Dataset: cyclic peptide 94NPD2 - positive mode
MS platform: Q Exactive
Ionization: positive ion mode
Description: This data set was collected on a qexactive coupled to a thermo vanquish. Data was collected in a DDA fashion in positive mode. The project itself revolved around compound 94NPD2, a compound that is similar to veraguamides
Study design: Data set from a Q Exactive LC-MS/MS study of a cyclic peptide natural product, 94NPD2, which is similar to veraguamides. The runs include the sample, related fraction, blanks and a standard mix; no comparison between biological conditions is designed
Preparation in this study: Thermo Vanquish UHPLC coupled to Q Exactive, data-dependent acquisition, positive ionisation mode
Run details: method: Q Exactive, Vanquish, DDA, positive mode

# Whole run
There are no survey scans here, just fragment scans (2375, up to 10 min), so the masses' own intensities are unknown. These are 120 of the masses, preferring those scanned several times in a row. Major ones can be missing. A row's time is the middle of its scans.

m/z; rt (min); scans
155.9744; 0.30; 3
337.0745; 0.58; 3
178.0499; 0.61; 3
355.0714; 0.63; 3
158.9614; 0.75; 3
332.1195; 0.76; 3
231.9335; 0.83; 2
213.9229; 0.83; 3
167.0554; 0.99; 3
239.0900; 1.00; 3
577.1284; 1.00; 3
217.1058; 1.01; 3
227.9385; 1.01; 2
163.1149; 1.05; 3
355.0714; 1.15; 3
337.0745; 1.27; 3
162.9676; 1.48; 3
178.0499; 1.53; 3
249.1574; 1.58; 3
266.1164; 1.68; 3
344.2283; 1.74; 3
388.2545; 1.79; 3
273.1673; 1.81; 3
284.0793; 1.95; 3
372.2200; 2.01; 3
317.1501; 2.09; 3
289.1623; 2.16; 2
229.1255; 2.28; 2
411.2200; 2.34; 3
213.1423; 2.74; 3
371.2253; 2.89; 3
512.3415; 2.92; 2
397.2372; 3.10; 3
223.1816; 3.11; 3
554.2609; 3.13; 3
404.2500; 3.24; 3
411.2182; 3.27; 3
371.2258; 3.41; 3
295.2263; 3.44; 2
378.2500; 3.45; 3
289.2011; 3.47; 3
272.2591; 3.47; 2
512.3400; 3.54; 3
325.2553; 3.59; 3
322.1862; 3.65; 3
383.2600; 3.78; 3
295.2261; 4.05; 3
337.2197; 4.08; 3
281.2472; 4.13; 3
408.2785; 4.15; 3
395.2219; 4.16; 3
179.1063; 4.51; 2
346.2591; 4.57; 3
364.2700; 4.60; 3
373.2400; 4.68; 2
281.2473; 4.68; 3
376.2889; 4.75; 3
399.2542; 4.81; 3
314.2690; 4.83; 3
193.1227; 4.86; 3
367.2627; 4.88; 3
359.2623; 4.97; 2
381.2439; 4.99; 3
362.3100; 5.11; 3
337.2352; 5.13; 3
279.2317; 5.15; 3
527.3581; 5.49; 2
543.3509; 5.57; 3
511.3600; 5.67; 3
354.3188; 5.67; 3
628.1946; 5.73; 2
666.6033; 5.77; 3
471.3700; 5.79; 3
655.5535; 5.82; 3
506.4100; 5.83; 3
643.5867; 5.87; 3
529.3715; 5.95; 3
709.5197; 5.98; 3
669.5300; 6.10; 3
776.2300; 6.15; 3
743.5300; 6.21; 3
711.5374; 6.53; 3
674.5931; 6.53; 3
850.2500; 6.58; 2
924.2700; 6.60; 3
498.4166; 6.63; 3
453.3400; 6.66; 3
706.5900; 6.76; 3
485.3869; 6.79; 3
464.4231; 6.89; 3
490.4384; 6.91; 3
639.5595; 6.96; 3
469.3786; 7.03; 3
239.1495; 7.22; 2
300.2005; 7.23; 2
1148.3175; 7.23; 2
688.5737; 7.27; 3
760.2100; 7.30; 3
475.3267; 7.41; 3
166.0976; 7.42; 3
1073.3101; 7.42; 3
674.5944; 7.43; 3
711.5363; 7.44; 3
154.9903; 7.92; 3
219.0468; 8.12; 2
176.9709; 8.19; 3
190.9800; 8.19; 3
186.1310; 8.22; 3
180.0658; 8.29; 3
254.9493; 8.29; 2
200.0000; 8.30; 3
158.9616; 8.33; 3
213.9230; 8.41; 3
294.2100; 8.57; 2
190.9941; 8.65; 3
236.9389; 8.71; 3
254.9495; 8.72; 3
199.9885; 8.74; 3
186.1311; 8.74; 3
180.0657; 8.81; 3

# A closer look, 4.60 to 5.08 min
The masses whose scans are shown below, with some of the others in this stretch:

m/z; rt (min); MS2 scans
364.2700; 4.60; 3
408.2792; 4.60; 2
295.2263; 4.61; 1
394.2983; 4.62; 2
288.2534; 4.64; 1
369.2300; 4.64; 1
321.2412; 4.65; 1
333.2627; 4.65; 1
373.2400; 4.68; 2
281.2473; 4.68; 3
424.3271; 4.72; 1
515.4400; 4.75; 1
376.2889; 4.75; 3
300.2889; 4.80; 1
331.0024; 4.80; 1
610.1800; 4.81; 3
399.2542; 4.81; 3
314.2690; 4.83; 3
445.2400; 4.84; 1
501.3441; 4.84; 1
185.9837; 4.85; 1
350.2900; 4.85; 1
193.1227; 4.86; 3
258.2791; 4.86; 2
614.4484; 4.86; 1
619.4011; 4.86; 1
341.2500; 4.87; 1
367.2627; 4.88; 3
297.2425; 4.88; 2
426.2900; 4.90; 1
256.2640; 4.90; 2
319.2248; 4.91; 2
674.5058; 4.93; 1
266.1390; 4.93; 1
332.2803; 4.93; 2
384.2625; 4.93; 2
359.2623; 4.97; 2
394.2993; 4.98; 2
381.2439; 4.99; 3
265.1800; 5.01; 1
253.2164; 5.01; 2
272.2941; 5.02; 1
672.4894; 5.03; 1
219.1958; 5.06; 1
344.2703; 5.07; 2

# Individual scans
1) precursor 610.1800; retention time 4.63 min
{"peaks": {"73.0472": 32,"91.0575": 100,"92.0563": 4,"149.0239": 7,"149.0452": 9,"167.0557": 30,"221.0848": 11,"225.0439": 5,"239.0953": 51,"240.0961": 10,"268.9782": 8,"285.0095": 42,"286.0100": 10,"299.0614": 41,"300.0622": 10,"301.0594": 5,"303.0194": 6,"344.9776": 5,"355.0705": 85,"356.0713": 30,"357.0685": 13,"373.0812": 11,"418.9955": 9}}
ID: Likely siloxane background ion. (p = 0.95)

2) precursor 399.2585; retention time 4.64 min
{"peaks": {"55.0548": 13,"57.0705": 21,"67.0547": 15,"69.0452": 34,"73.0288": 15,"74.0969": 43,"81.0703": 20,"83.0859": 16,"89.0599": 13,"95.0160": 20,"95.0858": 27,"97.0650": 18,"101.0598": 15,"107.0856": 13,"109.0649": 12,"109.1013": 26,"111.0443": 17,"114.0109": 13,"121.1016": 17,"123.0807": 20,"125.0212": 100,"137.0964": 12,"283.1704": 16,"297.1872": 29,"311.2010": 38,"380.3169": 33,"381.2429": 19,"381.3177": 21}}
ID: Low-mass fragments fit 121.1016 C9H13+, 109.1013 C8H13+, 107.0856 C8H11+, 95.0858 C7H11+, 89.0599 C4H9O2+, 83.0859 C6H11+, 81.0703 C6H9+, 74.0969 C4H12N+, 73.0288 C3H5O2+, 69.0452 C3H5N2+, 67.0547 C5H7+, 57.0705 C4H9+, 55.0548 C4H7+.

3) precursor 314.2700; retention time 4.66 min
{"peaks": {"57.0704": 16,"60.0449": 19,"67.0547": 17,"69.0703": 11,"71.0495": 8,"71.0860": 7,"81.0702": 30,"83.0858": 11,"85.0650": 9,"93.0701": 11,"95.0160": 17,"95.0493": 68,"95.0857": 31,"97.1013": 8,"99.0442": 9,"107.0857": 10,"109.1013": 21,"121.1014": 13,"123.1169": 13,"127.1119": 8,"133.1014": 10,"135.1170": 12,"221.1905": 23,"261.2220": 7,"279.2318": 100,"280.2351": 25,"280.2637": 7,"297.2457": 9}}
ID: Likely formula C18H32O3 ([M+NH4]+, ion C18H36NO3+). (p = 0.93).
Assigned peaks: 57.0704: C4H9+; 67.0547: C5H7+; 69.0703: C5H9+; 71.0495: C4H7O+; 71.0860: C5H11+; 81.0702: C6H9+; 83.0858: C6H11+; 85.0650: C5H9O+; 93.0701: C7H9+; 95.0493: C6H7O+; 95.0857: C7H11+; 97.1013: C7H13+; 99.0442: C5H7O2+; 107.0857: C8H11+; 109.1013: C8H13+; 121.1014: C9H13+; 123.1169: C9H15+; 127.1119: C8H15O+; 133.1014: C10H13+; 135.1170: C10H15+; 221.1905: C15H25O+; 261.2220: C18H29O+; 279.2318: C18H31O2+

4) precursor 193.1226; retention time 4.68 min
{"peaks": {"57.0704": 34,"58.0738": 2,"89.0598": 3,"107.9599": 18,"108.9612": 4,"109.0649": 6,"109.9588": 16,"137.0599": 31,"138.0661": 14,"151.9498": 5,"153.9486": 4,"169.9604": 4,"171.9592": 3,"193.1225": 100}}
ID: Likely formula C12H16O2 ([M+H]+, ion C12H17O2+). (p = 0.92).
Assigned peaks: 57.0704: C4H9+; 109.0649: C7H9O+; 137.0599: C8H9O2+; 193.1225: C12H17O2+ precursor

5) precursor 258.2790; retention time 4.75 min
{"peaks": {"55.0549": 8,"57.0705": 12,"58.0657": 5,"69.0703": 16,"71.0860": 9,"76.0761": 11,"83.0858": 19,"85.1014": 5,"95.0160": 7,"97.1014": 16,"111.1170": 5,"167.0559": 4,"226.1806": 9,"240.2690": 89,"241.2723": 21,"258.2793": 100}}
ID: Likely formula C16H35NO ([M+H]+, ion C16H36NO+). (p = 0.95).
Ranked candidates for C16H35NO [M+H]+: 1-aminohexadecan-2-ol, CCCCCCCCCCCCCCC(O)CN 22%; CCCCCCCCCCCCC(O)CCCN (in silico) 3%; other 75%
Assigned peaks: 55.0549: C4H7+; 57.0705: C4H9+; 58.0657: C3H8N+; 69.0703: C5H9+; 71.0860: C5H11+; 76.0761: C3H10NO+; 83.0858: C6H11+; 85.1014: C6H13+; 97.1014: C7H13+; 111.1170: C8H15+; 240.2690: C16H34N+; 258.2793: C16H36NO+ precursor

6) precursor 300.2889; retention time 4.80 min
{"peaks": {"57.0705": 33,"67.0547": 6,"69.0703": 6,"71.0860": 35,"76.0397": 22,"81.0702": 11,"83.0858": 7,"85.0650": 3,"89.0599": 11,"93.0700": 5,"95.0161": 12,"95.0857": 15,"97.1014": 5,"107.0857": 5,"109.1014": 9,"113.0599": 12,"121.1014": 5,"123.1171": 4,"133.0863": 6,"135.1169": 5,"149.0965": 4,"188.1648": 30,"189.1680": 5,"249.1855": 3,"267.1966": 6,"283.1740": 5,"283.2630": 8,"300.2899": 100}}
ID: Likely formula C18H37NO2 ([M+H]+, ion C18H38NO2+). (p = 0.71).
Assigned peaks: 57.0705: C4H9+; 67.0547: C5H7+; 69.0703: C5H9+; 71.0860: C5H11+; 76.0397: C2H6NO2+; 81.0702: C6H9+; 83.0858: C6H11+; 85.0650: C5H9O+; 93.0700: C7H9+; 95.0857: C7H11+; 97.1014: C7H13+; 107.0857: C8H11+; 109.1014: C8H13+; 113.0599: C6H9O2+; 121.1014: C9H13+; 123.1171: C9H15+; 135.1169: C10H15+; 188.1648: C10H22NO2+; 283.2630: C18H35O2+; 300.2899: C18H38NO2+ precursor

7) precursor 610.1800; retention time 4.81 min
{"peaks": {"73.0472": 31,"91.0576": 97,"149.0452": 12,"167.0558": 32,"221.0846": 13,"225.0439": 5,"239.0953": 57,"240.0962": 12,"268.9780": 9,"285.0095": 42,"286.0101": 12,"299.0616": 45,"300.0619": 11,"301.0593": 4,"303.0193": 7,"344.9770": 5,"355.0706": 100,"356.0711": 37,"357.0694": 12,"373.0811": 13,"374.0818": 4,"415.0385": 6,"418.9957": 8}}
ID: Likely siloxane background ion. (p = 0.95)

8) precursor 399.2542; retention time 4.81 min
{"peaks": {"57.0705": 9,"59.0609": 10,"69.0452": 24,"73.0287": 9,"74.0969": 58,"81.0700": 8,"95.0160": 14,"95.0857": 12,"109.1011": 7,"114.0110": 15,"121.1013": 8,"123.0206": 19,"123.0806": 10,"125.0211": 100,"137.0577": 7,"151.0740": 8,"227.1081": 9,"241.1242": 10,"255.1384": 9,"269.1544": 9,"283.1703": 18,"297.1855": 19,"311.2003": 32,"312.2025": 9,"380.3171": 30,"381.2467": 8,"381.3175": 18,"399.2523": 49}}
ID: Tentative composition C25H35O4+. Some main peaks are unassigned, so the spectrum may be mixed.

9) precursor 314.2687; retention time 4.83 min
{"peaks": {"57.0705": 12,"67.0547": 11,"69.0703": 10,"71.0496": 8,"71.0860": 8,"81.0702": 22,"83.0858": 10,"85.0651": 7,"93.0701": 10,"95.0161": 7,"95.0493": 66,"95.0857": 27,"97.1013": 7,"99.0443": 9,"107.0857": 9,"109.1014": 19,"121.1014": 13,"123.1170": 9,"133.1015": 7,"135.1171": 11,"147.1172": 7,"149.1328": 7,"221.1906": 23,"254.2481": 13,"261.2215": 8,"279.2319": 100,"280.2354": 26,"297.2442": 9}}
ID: Ion formula C18H36NO3+; adduct and structure open. (p = 1.00).
Assigned peaks: 57.0705: C4H9+; 67.0547: C5H7+; 69.0703: C5H9+; 71.0496: C4H7O+; 71.0860: C5H11+; 81.0702: C6H9+; 83.0858: C6H11+; 85.0651: C5H9O+; 93.0701: C7H9+; 95.0493: C6H7O+; 95.0857: C7H11+; 97.1013: C7H13+; 99.0443: C5H7O2+; 107.0857: C8H11+; 109.1014: C8H13+; 121.1014: C9H13+; 123.1170: C9H15+; 133.1015: C10H13+; 135.1171: C10H15+; 147.1172: C11H15+; 149.1328: C11H17+; 221.1906: C15H25O+; 254.2481: C16H32NO+; 261.2215: C18H29O+; 279.2319: C18H31O2+; 297.2442: C18H33O3+

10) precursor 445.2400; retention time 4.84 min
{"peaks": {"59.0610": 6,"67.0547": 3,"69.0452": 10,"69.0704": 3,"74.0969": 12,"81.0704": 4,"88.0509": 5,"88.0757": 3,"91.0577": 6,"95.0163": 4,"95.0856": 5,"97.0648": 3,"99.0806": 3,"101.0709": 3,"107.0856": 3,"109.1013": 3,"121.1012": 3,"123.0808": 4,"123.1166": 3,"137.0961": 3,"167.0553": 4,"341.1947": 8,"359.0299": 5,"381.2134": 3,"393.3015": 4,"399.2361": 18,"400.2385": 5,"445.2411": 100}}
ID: Mass differences fit CH2O2 to 399.2361. Low-mass fragments fit 123.1166 C9H15+, 123.0808 C8H11O+, 121.1012 C9H13+, 109.1013 C8H13+, 107.0856 C8H11+, 101.0709 C4H9N2O+, 95.0856 C7H11+, 88.0757 C4H10NO+, 81.0704 C6H9+, 74.0969 C4H12N+, 69.0704 C5H9+, 69.0452 C3H5N2+, 67.0547 C5H7+, 59.0610 C2H7N2+.

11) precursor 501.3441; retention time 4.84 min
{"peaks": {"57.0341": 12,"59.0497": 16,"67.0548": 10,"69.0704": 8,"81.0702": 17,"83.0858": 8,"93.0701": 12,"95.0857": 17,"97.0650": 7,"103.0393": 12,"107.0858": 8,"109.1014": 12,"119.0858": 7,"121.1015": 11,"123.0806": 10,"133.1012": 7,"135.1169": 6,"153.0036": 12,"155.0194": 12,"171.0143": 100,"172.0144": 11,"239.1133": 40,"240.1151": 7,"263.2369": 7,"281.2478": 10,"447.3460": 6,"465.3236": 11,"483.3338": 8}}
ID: Ranked ion formulas (unconfirmed): C28H45N4O4+ 0.12. Mass differences fit 2 H2O to 465.3236. Low-mass fragments fit 135.1169 C10H15+, 133.1012 C10H13+, 121.1015 C9H13+, 119.0858 C9H11+, 109.1014 C8H13+, 107.0858 C8H11+, 103.0393 C4H7O3+, 95.0857 C7H11+, 93.0701 C7H9+, 83.0858 C6H11+, 81.0702 C6H9+, 69.0704 C5H9+, 67.0548 C5H7+, 59.0497 C3H7O+, 57.0341 C3H5O+.

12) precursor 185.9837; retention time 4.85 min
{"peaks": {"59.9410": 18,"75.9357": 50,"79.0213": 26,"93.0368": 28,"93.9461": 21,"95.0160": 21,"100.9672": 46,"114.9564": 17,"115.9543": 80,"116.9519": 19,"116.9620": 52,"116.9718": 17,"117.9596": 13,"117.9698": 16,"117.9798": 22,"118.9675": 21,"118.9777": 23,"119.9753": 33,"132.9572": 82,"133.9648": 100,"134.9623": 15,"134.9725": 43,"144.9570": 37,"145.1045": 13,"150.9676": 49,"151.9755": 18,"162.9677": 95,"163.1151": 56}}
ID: Likely inorganic or metal-containing ion. (p = 0.80)

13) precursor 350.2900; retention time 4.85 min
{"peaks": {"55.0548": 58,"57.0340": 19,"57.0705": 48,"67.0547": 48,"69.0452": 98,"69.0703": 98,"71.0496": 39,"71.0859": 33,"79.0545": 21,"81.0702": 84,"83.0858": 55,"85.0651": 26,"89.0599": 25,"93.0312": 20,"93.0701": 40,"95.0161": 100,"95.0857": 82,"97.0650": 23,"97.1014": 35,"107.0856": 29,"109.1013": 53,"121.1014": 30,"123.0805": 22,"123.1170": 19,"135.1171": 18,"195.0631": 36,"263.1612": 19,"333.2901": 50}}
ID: Likely formula C18H36O5 ([M+NH4]+, ion C18H40NO5+). (p = 0.91).
Assigned peaks: 55.0548: C4H7+; 57.0340: C3H5O+; 57.0705: C4H9+; 67.0547: C5H7+; 69.0703: C5H9+; 71.0496: C4H7O+; 71.0859: C5H11+; 79.0545: C6H7+; 81.0702: C6H9+; 83.0858: C6H11+; 85.0651: C5H9O+; 93.0701: C7H9+; 95.0857: C7H11+; 97.0650: C6H9O+; 97.1014: C7H13+; 107.0856: C8H11+; 109.1013: C8H13+; 121.1014: C9H13+; 123.0805: C8H11O+; 123.1170: C9H15+; 135.1171: C10H15+

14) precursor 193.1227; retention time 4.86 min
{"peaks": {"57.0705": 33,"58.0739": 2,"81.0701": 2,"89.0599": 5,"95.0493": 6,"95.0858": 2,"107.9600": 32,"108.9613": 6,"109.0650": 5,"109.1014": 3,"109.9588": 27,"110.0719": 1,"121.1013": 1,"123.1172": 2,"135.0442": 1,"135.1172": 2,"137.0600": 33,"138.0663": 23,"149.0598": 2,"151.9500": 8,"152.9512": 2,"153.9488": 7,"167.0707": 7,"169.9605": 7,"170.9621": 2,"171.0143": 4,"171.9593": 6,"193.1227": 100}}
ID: Likely formula C12H16O2 ([M+H]+, ion C12H17O2+).

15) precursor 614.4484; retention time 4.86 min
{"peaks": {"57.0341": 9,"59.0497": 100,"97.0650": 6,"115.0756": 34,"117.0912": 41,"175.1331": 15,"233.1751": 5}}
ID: Likely formula C30H60O11 ([M+NH4]+, ion C30H64NO11+). (p = 0.95). Class: Organooxygen compounds.
Ranked candidates for C30H60O11 [M+NH4]+: CC(O)COC(C)COC(C)COC(C)COC(C)COC(C)COC(C)COC(C)COC(C)COCC1CO1 (in silico) 16%; CC(CO)OCC(C)OCC(C)OCC(C)OCC(C)OCC(C)OCC(C)OCC(C)OCC(C)OCC1CO1 (in silico) 6%; other 78%
Assigned peaks: 57.0341: C3H5O+; 59.0497: C3H7O+; 97.0650: C6H9O+; 115.0756: C6H11O2+; 117.0912: C6H13O2+; 175.1331: C9H19O3+; 233.1751: C12H25O4+

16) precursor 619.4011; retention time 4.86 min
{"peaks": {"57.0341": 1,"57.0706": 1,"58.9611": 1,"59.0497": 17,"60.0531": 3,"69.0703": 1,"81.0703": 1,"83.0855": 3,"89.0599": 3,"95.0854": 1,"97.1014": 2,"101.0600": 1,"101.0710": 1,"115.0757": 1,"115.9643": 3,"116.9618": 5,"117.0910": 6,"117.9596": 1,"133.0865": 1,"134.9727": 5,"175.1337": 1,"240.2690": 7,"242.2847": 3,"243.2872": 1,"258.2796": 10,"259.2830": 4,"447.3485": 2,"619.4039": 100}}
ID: Appears at about the same time as scan 15, and the two masses fit one molecule, C30H60O11, as [M+NH4]+ there and [M+Na]+ here. That would make the ion C30H60NaO11+.

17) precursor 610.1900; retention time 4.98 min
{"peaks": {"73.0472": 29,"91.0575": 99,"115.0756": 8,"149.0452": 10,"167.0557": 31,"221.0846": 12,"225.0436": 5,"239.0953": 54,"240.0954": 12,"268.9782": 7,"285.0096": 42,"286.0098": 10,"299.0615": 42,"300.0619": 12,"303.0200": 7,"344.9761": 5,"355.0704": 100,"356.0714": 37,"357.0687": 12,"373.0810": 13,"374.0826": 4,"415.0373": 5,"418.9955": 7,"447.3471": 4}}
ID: Likely siloxane background ion. (p = 0.95)

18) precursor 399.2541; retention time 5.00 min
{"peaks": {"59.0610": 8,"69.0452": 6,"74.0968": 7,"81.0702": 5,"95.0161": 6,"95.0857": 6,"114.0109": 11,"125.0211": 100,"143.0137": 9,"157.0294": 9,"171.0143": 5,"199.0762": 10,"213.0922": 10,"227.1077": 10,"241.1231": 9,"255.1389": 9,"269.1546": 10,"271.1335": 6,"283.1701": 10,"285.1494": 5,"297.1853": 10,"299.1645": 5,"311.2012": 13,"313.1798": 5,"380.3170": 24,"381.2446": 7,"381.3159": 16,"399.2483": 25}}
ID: Tentative composition C25H35O4+. Some main peaks are unassigned, so the spectrum may be mixed.

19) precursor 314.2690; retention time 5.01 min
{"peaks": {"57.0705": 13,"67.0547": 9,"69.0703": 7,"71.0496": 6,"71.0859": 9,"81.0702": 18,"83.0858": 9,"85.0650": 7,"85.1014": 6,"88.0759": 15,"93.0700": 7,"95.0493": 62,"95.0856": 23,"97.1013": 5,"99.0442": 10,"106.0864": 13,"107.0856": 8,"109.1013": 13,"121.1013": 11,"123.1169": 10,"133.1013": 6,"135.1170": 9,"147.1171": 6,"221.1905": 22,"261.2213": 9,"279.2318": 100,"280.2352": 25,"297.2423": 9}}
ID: Ion formula C18H36NO3+; adduct and structure open. (p = 1.00).
Assigned peaks: 57.0705: C4H9+; 67.0547: C5H7+; 69.0703: C5H9+; 71.0496: C4H7O+; 71.0859: C5H11+; 81.0702: C6H9+; 83.0858: C6H11+; 85.0650: C5H9O+; 85.1014: C6H13+; 93.0700: C7H9+; 95.0493: C6H7O+; 95.0856: C7H11+; 97.1013: C7H13+; 99.0442: C5H7O2+; 107.0856: C8H11+; 109.1013: C8H13+; 121.1013: C9H13+; 123.1169: C9H15+; 133.1013: C10H13+; 135.1170: C10H15+; 147.1171: C11H15+; 221.1905: C15H25O+; 261.2213: C18H29O+; 279.2318: C18H31O2+; 297.2423: C18H33O3+

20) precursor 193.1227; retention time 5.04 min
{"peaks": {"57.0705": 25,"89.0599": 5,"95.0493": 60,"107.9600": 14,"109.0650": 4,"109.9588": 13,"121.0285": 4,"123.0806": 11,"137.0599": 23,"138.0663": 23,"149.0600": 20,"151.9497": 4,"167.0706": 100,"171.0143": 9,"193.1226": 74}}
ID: Likely formula C12H16O2 ([M+H]+, ion C12H17O2+).

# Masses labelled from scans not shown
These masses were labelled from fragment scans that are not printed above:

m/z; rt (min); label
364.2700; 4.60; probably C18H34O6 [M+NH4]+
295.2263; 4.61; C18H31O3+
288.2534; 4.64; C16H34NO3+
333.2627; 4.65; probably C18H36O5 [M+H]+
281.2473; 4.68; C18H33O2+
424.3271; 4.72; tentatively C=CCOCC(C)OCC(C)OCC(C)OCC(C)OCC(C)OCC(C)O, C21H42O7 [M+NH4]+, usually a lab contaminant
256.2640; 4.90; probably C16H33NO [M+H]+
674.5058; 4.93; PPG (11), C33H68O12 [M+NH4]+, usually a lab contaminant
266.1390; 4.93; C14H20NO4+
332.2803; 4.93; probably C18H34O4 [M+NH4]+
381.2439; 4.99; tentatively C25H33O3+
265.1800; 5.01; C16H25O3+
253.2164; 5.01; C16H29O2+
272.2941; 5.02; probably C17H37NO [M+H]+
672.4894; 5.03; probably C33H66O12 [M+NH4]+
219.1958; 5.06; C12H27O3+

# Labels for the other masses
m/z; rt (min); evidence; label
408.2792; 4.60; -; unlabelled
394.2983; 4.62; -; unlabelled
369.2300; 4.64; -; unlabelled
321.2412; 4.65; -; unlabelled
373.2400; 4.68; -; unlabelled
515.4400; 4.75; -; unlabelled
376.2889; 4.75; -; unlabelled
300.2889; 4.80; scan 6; probably C18H37NO2 [M+H]+
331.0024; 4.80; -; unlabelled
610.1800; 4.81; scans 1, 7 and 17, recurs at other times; probably a siloxane background ion (perhaps background, or a peak's tail)
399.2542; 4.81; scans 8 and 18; tentatively C25H35O4+ (the spectrum may be mixed)
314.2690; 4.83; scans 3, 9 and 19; probably C18H32O3 [M+NH4]+
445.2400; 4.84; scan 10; unlabelled
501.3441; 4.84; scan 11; unlabelled
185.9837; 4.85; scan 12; probably an inorganic or metal-containing ion
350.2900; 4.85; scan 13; probably C18H36O5 [M+NH4]+
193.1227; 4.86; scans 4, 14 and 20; probably C12H16O2 [M+H]+
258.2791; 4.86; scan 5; probably C16H35NO [M+H]+
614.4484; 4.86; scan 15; probably C30H60O11 [M+NH4]+
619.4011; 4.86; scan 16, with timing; probably [M+Na]+ of the molecule that gives 614.4484 (C30H60O11)
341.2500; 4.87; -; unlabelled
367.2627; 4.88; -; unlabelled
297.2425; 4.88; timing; probably [M+H]+ of the molecule that gives 314.2690 (C18H32O3)
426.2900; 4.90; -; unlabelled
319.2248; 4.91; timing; probably [M+Na]+ of the molecule that gives 314.2690 (C18H32O3)
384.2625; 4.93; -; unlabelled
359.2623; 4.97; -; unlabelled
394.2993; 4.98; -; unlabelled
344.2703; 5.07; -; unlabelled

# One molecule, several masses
- At 4.83 min, 3 masses probably come from one molecule, C18H32O3: 314.2690 [M+NH4]+, 297.2425 [M+H]+ and 319.2248 [M+Na]+.
- At 4.86 min, 2 masses probably come from one molecule, C30H60O11: 614.4484 [M+NH4]+ and 619.4011 [M+Na]+.